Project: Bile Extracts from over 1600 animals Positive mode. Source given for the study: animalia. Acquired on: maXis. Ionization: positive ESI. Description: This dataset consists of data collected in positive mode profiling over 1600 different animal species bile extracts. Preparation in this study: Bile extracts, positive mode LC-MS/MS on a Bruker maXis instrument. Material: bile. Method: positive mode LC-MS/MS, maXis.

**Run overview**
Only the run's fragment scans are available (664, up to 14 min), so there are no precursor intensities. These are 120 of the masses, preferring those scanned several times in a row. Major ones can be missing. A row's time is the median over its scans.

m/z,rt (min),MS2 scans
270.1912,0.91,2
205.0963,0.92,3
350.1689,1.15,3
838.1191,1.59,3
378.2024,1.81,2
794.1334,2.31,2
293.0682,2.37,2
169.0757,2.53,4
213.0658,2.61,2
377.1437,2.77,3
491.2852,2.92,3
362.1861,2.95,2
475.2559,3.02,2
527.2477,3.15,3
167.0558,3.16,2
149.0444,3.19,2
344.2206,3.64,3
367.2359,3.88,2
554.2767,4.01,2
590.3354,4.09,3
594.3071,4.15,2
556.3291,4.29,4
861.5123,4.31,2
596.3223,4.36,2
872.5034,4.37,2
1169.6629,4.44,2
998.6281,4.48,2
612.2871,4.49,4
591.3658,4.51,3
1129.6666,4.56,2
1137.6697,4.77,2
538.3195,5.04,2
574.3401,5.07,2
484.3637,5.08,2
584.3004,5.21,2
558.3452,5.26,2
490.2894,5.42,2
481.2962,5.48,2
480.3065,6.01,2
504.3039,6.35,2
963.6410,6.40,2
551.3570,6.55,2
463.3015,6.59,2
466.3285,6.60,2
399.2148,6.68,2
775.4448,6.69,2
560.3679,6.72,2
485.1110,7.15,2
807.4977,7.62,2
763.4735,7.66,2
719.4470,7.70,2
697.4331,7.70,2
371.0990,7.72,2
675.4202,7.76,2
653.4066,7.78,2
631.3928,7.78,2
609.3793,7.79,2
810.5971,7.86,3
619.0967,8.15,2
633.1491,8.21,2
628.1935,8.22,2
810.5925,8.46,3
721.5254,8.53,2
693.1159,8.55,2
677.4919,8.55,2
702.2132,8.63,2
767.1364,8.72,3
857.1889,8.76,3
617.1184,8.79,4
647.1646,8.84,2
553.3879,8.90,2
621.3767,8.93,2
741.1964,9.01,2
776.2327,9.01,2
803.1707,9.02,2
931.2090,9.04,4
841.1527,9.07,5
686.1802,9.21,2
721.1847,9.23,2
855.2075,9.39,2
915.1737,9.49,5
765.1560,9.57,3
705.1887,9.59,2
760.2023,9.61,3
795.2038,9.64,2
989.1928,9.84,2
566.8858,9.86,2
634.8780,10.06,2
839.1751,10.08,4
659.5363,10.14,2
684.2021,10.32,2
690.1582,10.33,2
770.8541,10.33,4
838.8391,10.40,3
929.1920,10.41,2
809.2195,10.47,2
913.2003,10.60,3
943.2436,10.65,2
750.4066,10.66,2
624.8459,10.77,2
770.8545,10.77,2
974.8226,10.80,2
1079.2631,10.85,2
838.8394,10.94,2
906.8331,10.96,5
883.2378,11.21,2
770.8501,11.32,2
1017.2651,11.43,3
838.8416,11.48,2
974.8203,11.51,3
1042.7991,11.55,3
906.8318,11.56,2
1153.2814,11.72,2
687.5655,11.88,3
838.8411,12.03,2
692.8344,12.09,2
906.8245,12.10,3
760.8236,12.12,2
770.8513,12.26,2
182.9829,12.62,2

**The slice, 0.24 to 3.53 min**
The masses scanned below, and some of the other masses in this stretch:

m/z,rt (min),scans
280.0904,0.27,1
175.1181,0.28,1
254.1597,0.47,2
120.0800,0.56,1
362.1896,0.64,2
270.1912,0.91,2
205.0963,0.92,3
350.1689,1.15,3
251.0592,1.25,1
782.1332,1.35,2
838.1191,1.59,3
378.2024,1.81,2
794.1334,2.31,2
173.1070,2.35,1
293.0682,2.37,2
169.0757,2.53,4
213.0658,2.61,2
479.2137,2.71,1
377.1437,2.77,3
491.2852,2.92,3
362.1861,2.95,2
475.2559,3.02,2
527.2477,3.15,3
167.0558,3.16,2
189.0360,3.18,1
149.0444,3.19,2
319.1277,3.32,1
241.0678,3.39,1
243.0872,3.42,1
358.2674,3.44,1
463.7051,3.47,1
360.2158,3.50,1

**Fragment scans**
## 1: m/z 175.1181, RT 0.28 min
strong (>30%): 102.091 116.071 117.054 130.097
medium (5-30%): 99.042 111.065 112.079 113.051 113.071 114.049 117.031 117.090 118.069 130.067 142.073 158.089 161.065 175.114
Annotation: [M+H]+ of C6H14N4O2; a weak lead is Arginine, NC(N)=NCCCC(N)C(=O)O or something close to it. Likely class: Carboxylic acids and derivatives.
Ranked candidates for C6H14N4O2 [M+H]+: Arginine, NC(N)=NCCCC(N)C(=O)O: 0.34 | not listed: 0.66
Peak formulas, by exact mass: 130.097 C5H12N3O+ loss of CH3NO | 116.071 C5H10NO2+ loss of CH5N3 | 113.071 C5H9N2O+ loss of CH6N2O | 102.091 C5H12NO+ loss of CH3N3O

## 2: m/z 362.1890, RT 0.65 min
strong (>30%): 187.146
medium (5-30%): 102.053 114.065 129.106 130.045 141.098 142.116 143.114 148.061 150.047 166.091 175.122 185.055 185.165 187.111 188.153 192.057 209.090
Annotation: Tentative composition C15H28N3O7+. A better scan would help confirm this.

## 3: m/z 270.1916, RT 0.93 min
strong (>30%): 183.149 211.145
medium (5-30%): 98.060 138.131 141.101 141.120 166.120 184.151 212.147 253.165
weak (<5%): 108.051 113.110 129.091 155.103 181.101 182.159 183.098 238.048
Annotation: [M+H]+ of C12H23N5O2; a weak lead is cyclo(L-Leu-Arg), CC(C)CC1NC(=O)C(CCCNC(=N)N)NC1=O or something close to it. Likely class: Carboxylic acids and derivatives.
Peak formulas, by exact mass: 253.165 C12H21N4O2+ loss of NH3 | 211.145 C11H19N2O2+ loss of CH5N3 | 183.149 C10H19N2O+ loss of C2H5N3O | 129.091 C7H13O2+ | 98.060 C5H8NO+

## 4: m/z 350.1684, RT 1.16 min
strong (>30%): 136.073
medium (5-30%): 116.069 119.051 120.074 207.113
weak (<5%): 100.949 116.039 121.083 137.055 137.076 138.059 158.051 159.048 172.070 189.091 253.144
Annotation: [M+H]+ of C17H23N3O5; a weak lead is Ala-Tyr-Pro, CC(N)C(=O)NC(Cc1ccc(O)cc1)C(=O)N1CCCC1C(=O)O or something close to it. Likely class: Carboxylic acids and derivatives.
Ranked candidates for C17H23N3O5 [M+H]+: Ala-Tyr-Pro, CC(N)C(=O)NC(Cc1ccc(O)cc1)C(=O)N1CCCC1C(=O)O: 0.27 | Tyr-Ala-Pro, CC(NC(=O)C(N)Cc1ccc(O)cc1)C(=O)N1CCCC1C(=O)O: 0.14 | not listed: 0.59
Peak formulas, by exact mass: 207.113 C11H15N2O2+

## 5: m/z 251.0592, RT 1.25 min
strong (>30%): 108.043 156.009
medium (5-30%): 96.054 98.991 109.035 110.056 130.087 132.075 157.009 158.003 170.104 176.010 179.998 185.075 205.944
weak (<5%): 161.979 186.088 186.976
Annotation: Tentatively Sulfadiazine, Nc1ccc(S(=O)(=O)Nc2ncccn2)cc1 (C10H10N4O2S, [M+H]+). Likely class: Benzene and substituted derivatives.
Ranked candidates for C10H10N4O2S [M+H]+: Sulfadiazine, Nc1ccc(S(=O)(=O)Nc2ncccn2)cc1: 0.69 | 4-amino-N-pyrazin-2-ylbenzenesulfonamide, Nc1ccc(S(=O)(=O)Nc2cnccn2)cc1: 0.13 | not listed: 0.18
Peak formulas, by exact mass: 98.991 C4H3OS+ | 96.054 C4H6N3+

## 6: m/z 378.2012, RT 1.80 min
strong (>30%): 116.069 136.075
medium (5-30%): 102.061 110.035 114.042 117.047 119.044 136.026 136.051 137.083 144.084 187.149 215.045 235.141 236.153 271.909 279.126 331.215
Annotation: [M+H]+ of C19H27N3O5; probably Tyr-Val-Pro, CC(C)C(NC(=O)C(N)Cc1ccc(O)cc1)C(=O)N1CCCC1C(=O)O or a near isomer. Likely class: Carboxylic acids and derivatives.
Peak formulas, by exact mass: 187.149 C14H19+ | 136.075 C8H10NO+ | 119.044 C3H7N2O3+ | 116.069 C5H10NO2+ | 110.035 C4H4N3O+

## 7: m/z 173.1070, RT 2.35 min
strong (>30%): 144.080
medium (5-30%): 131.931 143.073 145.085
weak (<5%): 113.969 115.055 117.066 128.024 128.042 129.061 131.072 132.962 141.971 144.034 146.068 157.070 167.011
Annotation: Candidate ion formulas, none certain: C11H13N2+, score 0.66. The first would be C11H12N2 as [M+H]+. If C11H13N2+: fragments: 144.080 C10H10N+, 115.055 C9H7+.

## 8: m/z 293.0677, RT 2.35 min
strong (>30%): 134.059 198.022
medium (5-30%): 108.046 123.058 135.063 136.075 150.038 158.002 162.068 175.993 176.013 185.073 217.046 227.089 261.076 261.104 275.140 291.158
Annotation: Level 3: C12H12N4O3S | [M+H]+ | N4-Acetylsulfadiazine or isomer | CC(=O)Nc1ccc(S(=O)(=O)Nc2ncccn2)cc1.
Peak formulas, by exact mass: 198.022 C8H8NO3S+ loss of C4H5N3 | 158.002 C4H4N3O2S+ | 136.075 C8H10NO+ | 134.059 C8H8NO+

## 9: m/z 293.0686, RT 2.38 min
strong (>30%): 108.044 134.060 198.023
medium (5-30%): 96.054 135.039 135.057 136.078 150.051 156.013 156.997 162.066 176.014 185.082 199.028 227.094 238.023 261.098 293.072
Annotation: Tentative: N4-Acetylsulfadiazine (C12H12N4O3S, [M+H]+), CC(=O)Nc1ccc(S(=O)(=O)Nc2ncccn2)cc1, or a close isomer.
Peak formulas, by exact mass: 293.072 C12H13N4O3S+ (precursor) | 227.094 C12H11N4O+ loss of H2O2S | 185.082 C10H9N4+ | 162.066 C8H8N3O+ | 134.060 C8H8NO+

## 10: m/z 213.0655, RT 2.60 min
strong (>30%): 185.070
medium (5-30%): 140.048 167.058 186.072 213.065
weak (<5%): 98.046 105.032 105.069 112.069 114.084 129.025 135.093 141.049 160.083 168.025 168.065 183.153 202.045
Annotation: Ion C12H9N2O2+, likely [M+H]+ of C12H8N2O2; structure open.
Ranked candidates for C12H8N2O2 [M+H]+: 9H-pyrido[3,4-b]indole-3-carboxylic acid, O=C(O)c1cc2c(cn1)[nH]c1ccccc12: 0.24 | 1,6-Phenazinediol, O=c1cccc2[nH]c3c(O)cccc3nc1-2: 0.05 | not listed: 0.71
Peak formulas, by exact mass: 213.065 C12H9N2O2+ (precursor) | 185.070 C11H9N2O+ loss of CO | 167.058 C11H7N2+ loss of CH2O2 | 140.048 C10H6N+ loss of C2H3NO2

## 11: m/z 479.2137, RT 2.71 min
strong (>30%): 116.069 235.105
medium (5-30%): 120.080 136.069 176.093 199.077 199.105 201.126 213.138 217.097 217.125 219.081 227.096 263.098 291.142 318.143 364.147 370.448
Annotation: Ion C22H31N4O8+, likely [M+H]+ of C22H30N4O8; structure open. Likely class: Polypeptides. A better scan would help confirm this.
Ranked candidates for C22H30N4O8 [M+H]+: CC(O)C(NC(=O)C(Cc1ccccc1)NC(=O)C(N)CC(=O)O)C(=O)N1CCCC1C(=O)O (in silico): 0.17 | not listed: 0.83
Peak formulas, by exact mass: 364.147 C17H22N3O6+ | 318.143 C16H20N3O4+ | 263.098 C8H15N4O6+ | 227.096 C5H15N4O6+ | 219.081 C16H11O+ | 217.097 C12H13N2O2+ | 213.138 C14H17N2+ | 201.126 C14H17O+ | 120.080 C8H10N+

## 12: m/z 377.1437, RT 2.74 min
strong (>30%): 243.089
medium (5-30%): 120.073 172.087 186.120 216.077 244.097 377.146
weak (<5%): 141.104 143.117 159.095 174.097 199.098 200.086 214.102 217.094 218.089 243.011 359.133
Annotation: Likely Riboflavin, Cc1cc2nc3c(=O)[nH]c(=O)nc-3n(CC(O)C(O)C(O)CO)c2cc1C (C17H20N4O6, [M+H]+). Likely class: Pteridines and derivatives.
Ranked candidates for C17H20N4O6 [M+H]+: Riboflavin, Cc1cc2nc3c(=O)[nH]c(=O)nc-3n(CC(O)C(O)C(O)CO)c2cc1C: 0.77 | Cc1cc2nc(-c3nnco3)c(=O)n(CC(O)C(O)C(O)CO)c2cc1C: 0.08 | Cc1cccc2c1nc1c(=O)n(C)c(=O)nc-1n2CC(O)C(O)C(O)CO: 0.04 | Cc1cc2nc3[nH]c(=O)n(CC(O)C(O)C(O)CO)c(=O)c3nc2cc1C: 0.04 | not listed: 0.07
Peak formulas, by exact mass: 377.146 C17H21N4O6+ (precursor) | 244.097 C14H14NO3+ | 216.077 C11H10N3O2+ | 172.087 C10H10N3+

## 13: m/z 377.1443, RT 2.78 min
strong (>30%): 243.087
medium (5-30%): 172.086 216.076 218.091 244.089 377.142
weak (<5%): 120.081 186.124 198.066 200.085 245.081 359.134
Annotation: [M+H]+ of C17H20N4O6: Riboflavin, Cc1cc2nc3c(=O)[nH]c(=O)nc-3n(CC(O)C(O)C(O)CO)c2cc1C. Likely class: Pteridines and derivatives.
Ranked candidates for C17H20N4O6 [M+H]+: Riboflavin, Cc1cc2nc3c(=O)[nH]c(=O)nc-3n(CC(O)C(O)C(O)CO)c2cc1C: 0.93 | not listed: 0.07
Peak formulas, by exact mass: 377.142 C17H21N4O6+ (precursor) | 218.091 C11H12N3O2+ | 216.076 C11H10N3O2+ | 186.124 C8H16N3O2+ | 172.086 C10H10N3+

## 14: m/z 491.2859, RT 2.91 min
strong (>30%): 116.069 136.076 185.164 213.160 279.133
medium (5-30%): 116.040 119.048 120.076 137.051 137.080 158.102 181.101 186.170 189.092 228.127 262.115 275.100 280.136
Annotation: Ion C25H39N4O6+, likely [M+H]+ of C25H38N4O6; structure open. Likely class: Polypeptides. A better scan would help confirm this.
Peak formulas, by exact mass: 279.133 C14H19N2O4+ | 213.160 C11H21N2O2+ | 189.092 C12H13O2+ | 185.164 C10H21N2O+ | 181.101 C14H13+ | 136.076 C8H10NO+ | 120.076 C3H10N3O2+ | 116.069 C5H10NO2+

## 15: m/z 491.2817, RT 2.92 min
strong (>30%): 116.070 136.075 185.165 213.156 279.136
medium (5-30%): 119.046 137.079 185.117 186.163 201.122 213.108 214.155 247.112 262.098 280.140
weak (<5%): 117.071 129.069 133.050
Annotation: Ion C25H39N4O6+, likely [M+H]+ of C25H38N4O6; structure open. Likely class: Polypeptides. A better scan would help confirm this.
Peak formulas, by exact mass: 247.112 C18H15O+ | 214.155 C10H20N3O2+ | 213.108 C6H17N2O6+ | 201.122 C9H17N2O3+ | 185.165 C10H21N2O+ | 185.117 C10H17O3+ | 136.075 C8H10NO+ | 129.069 C10H9+ | 119.046 C3H7N2O3+ | 116.070 C5H10NO2+

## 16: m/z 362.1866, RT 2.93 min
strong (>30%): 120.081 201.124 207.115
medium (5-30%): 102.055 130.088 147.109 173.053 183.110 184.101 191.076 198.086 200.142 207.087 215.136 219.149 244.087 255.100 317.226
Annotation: Low-mass fragments fit 120.081 C8H10N+, 102.055 C4H8NO2+.

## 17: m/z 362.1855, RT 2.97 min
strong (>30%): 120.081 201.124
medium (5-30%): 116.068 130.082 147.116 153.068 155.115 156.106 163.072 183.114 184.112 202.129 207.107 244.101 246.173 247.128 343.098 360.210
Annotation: Low-mass fragments fit 120.081 C8H10N+.

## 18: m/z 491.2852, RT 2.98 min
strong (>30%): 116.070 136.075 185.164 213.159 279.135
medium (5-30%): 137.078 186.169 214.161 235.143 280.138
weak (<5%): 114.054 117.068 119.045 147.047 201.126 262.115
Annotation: Ion C25H39N4O6+, likely [M+H]+ of C25H38N4O6; structure open. Likely class: Polypeptides.
Ranked candidates for C25H38N4O6 [M+H]+: CC(C)CC(N)C(=O)NC(C(=O)NC(Cc1ccc(O)cc1)C(=O)N1CCCC1C(=O)O)C(C)C (in silico): 0.08 | CCC(C)C(N)C(=O)NC(C(=O)NC(Cc1ccc(O)cc1)C(=O)N1CCCC1C(=O)O)C(C)C (in silico): 0.03 | not listed: 0.89
Peak formulas, by exact mass: 279.135 C14H19N2O4+ | 235.143 C13H19N2O2+ | 213.159 C11H21N2O2+ | 185.164 C10H21N2O+ | 136.075 C8H10NO+ | 116.070 C5H10NO2+

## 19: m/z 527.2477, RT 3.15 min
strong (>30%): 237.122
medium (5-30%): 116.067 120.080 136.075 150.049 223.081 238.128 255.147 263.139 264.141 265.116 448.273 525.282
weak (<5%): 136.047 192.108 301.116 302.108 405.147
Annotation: Tentative composition C27H35N4O7+.
Ranked candidates for C27H34N4O7 [M+H]+: CC(O)C(N)C(=O)NC(Cc1ccc(O)cc1)C(=O)NC(Cc1ccccc1)C(=O)N1CCCC1C(=O)O (in silico): 0.09 | CC(O)C(NC(=O)C(N)Cc1ccccc1)C(=O)NC(Cc1ccc(O)cc1)C(=O)N1CCCC1C(=O)O: 0.05 | not listed: 0.86
Peak formulas, by exact mass: 301.116 C16H17N2O4+ | 263.139 C14H19N2O3+ | 255.147 C16H19N2O+ | 237.122 C12H17N2O3+ | 136.075 C8H10NO+ | 120.080 C8H10N+

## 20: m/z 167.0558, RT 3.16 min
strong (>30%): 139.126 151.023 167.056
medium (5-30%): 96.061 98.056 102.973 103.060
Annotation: Tentative composition C5H11O6+. A better scan would help confirm this.

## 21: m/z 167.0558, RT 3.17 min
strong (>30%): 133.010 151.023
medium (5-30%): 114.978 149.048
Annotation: Tentative composition C5H11O6+. A better scan would help confirm this.
Ranked candidates for C5H10O6 [M+H]+: Xylonic acid, O=C(O)C(O)C(O)C(O)CO: 0.22 | Xylan,Birch, OC1OC(O)C(O)C(O)C1O: 0.03 | not listed: 0.75
Peak formulas, by exact mass: 151.023 C4H7O6+ loss of CH4

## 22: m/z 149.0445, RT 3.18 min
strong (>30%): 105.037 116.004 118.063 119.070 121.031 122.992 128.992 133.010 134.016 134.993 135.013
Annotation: Tentative composition C5H9O5+. A better scan would help confirm this. Some main peaks are unassigned, so the spectrum may be mixed.

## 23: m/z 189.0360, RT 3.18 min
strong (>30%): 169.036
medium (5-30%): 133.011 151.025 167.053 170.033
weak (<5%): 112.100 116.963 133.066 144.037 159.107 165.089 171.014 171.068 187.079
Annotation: Tentative composition C5H10NaO6+. This ion alone may not settle the call. Some main peaks are unassigned, so the spectrum may be mixed.

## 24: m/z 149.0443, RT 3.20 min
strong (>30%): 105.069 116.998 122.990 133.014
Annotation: Tentative composition C6H13S2+. A better scan would help confirm this. Some main peaks are unassigned, so the spectrum may be mixed.

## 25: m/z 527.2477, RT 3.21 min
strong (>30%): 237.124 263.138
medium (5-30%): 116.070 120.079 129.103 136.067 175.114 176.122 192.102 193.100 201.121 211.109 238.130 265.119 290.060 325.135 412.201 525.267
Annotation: Low-mass fragments fit 129.103 C6H13N2O+, 116.070 C5H10NO2+.

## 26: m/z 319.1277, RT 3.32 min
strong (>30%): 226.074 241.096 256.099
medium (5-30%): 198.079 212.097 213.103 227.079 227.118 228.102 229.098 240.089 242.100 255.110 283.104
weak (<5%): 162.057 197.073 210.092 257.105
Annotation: Ion C16H19N2O5+, likely [M+H]+ of C16H18N2O5; structure open.
Ranked candidates for C16H18N2O5 [M+H]+: C=CC1=C(C)C(O)(C=C2NC(=O)C(CCC(=O)O)=C2C)NC1=O: 0.10 | C=CC1=C(C)C(=O)NC1(O)C=C1NC(=O)C(CCC(=O)O)=C1C: 0.08 | C=CC1=C(C)C(=O)NC1=CC1(O)NC(=O)C(CCC(=O)O)=C1C: 0.05 | not listed: 0.77
Peak formulas, by exact mass: 283.104 C16H15N2O3+ loss of 2 H2O | 241.096 C14H13N2O2+ loss of C2H6O3 | 229.098 C13H13N2O2+ loss of C3H6O3 | 228.102 C14H14NO2+ loss of C2H5NO3 | 227.118 C14H15N2O+ loss of C2H4O4 | 213.103 C13H13N2O+ | 210.092 C14H12NO+

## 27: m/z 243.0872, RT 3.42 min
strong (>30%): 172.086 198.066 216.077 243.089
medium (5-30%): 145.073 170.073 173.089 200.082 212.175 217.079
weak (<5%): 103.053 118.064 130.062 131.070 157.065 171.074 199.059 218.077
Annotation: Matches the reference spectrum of lumichrome. Formula C12H10N4O2, ion [M+H]+, structure Cc1cc2nc3[nH]c(=O)[nH]c(=O)c3nc2cc1C. (Pteridines and derivatives).
Peak formulas, by exact mass: 243.089 C12H11N4O2+ (precursor) | 216.077 C11H10N3O2+ loss of HCN | 200.082 C11H10N3O+ loss of HNCO | 198.066 C11H8N3O+ loss of CH3NO | 172.086 C10H10N3+ loss of C2HNO2 | 118.064 C8H8N+ | 103.053 C8H7+

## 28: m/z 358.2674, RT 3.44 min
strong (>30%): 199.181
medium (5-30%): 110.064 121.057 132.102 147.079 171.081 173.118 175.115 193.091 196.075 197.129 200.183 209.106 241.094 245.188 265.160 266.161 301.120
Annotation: Tentative composition C18H36N3O4+.
Peak formulas, by exact mass: 199.181 C11H23N2O+ | 197.129 C10H17N2O2+ | 173.118 C9H17O3+ | 171.081 C12H11O+ | 147.079 C10H11O+ | 132.102 C6H14NO2+

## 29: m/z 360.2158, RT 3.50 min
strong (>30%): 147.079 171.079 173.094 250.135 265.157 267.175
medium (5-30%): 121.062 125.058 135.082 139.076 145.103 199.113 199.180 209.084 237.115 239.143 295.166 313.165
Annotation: Tentative composition C21H30NO4+.
Peak formulas, by exact mass: 295.166 C20H23O2+ | 267.175 C19H23O+ loss of C2H7NO3 | 265.157 C19H21O+ | 239.143 C17H19O+ | 199.113 C14H15O+ | 173.094 C12H13O+ | 171.079 C12H11O+ | 147.079 C10H11O+ | 139.076 C8H11O2+ | 125.058 C7H9O2+

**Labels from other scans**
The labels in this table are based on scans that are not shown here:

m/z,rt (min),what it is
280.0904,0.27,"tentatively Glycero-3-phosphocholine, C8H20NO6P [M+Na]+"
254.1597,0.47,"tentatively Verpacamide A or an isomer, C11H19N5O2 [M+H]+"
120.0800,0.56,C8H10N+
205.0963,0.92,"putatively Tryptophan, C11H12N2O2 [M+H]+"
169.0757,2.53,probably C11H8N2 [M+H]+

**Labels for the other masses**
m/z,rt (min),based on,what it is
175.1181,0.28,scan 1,"tentatively Arginine or an isomer, C6H14N4O2 [M+H]+"
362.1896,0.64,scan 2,tentatively C15H28N3O7+
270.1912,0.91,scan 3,"tentatively cyclo(L-Leu-Arg) or an isomer, C12H23N5O2 [M+H]+"
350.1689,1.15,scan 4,"tentatively Ala-Tyr-Pro or an isomer, C17H23N3O5 [M+H]+"
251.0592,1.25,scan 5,"tentatively Sulfadiazine, C10H10N4O2S [M+H]+, often an added standard"
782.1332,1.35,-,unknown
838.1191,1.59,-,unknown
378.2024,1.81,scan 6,"likely Tyr-Val-Pro or an isomer, C19H27N3O5 [M+H]+"
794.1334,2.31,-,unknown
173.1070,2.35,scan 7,unknown
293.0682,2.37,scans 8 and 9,"tentatively N4-Acetylsulfadiazine or an isomer, C12H12N4O3S [M+H]+"
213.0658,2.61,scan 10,probably C12H8N2O2 [M+H]+
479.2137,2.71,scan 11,probably C22H30N4O8 [M+H]+
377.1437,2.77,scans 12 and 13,"likely Riboflavin, C17H20N4O6 [M+H]+"
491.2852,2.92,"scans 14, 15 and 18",probably C25H38N4O6 [M+H]+
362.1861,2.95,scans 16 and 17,unknown
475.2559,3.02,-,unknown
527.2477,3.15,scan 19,tentatively C27H35N4O7+
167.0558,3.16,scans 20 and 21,tentatively C5H11O6+
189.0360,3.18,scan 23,tentatively C5H10NaO6+ (the spectrum may be mixed)
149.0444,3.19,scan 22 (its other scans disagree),tentatively C5H9O5+ (the spectrum may be mixed)
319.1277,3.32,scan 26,probably C16H18N2O5 [M+H]+
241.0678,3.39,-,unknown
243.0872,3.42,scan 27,"putatively lumichrome, C12H10N4O2 [M+H]+"
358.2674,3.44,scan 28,tentatively C18H36N3O4+
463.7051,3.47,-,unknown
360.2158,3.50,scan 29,tentatively C21H30NO4+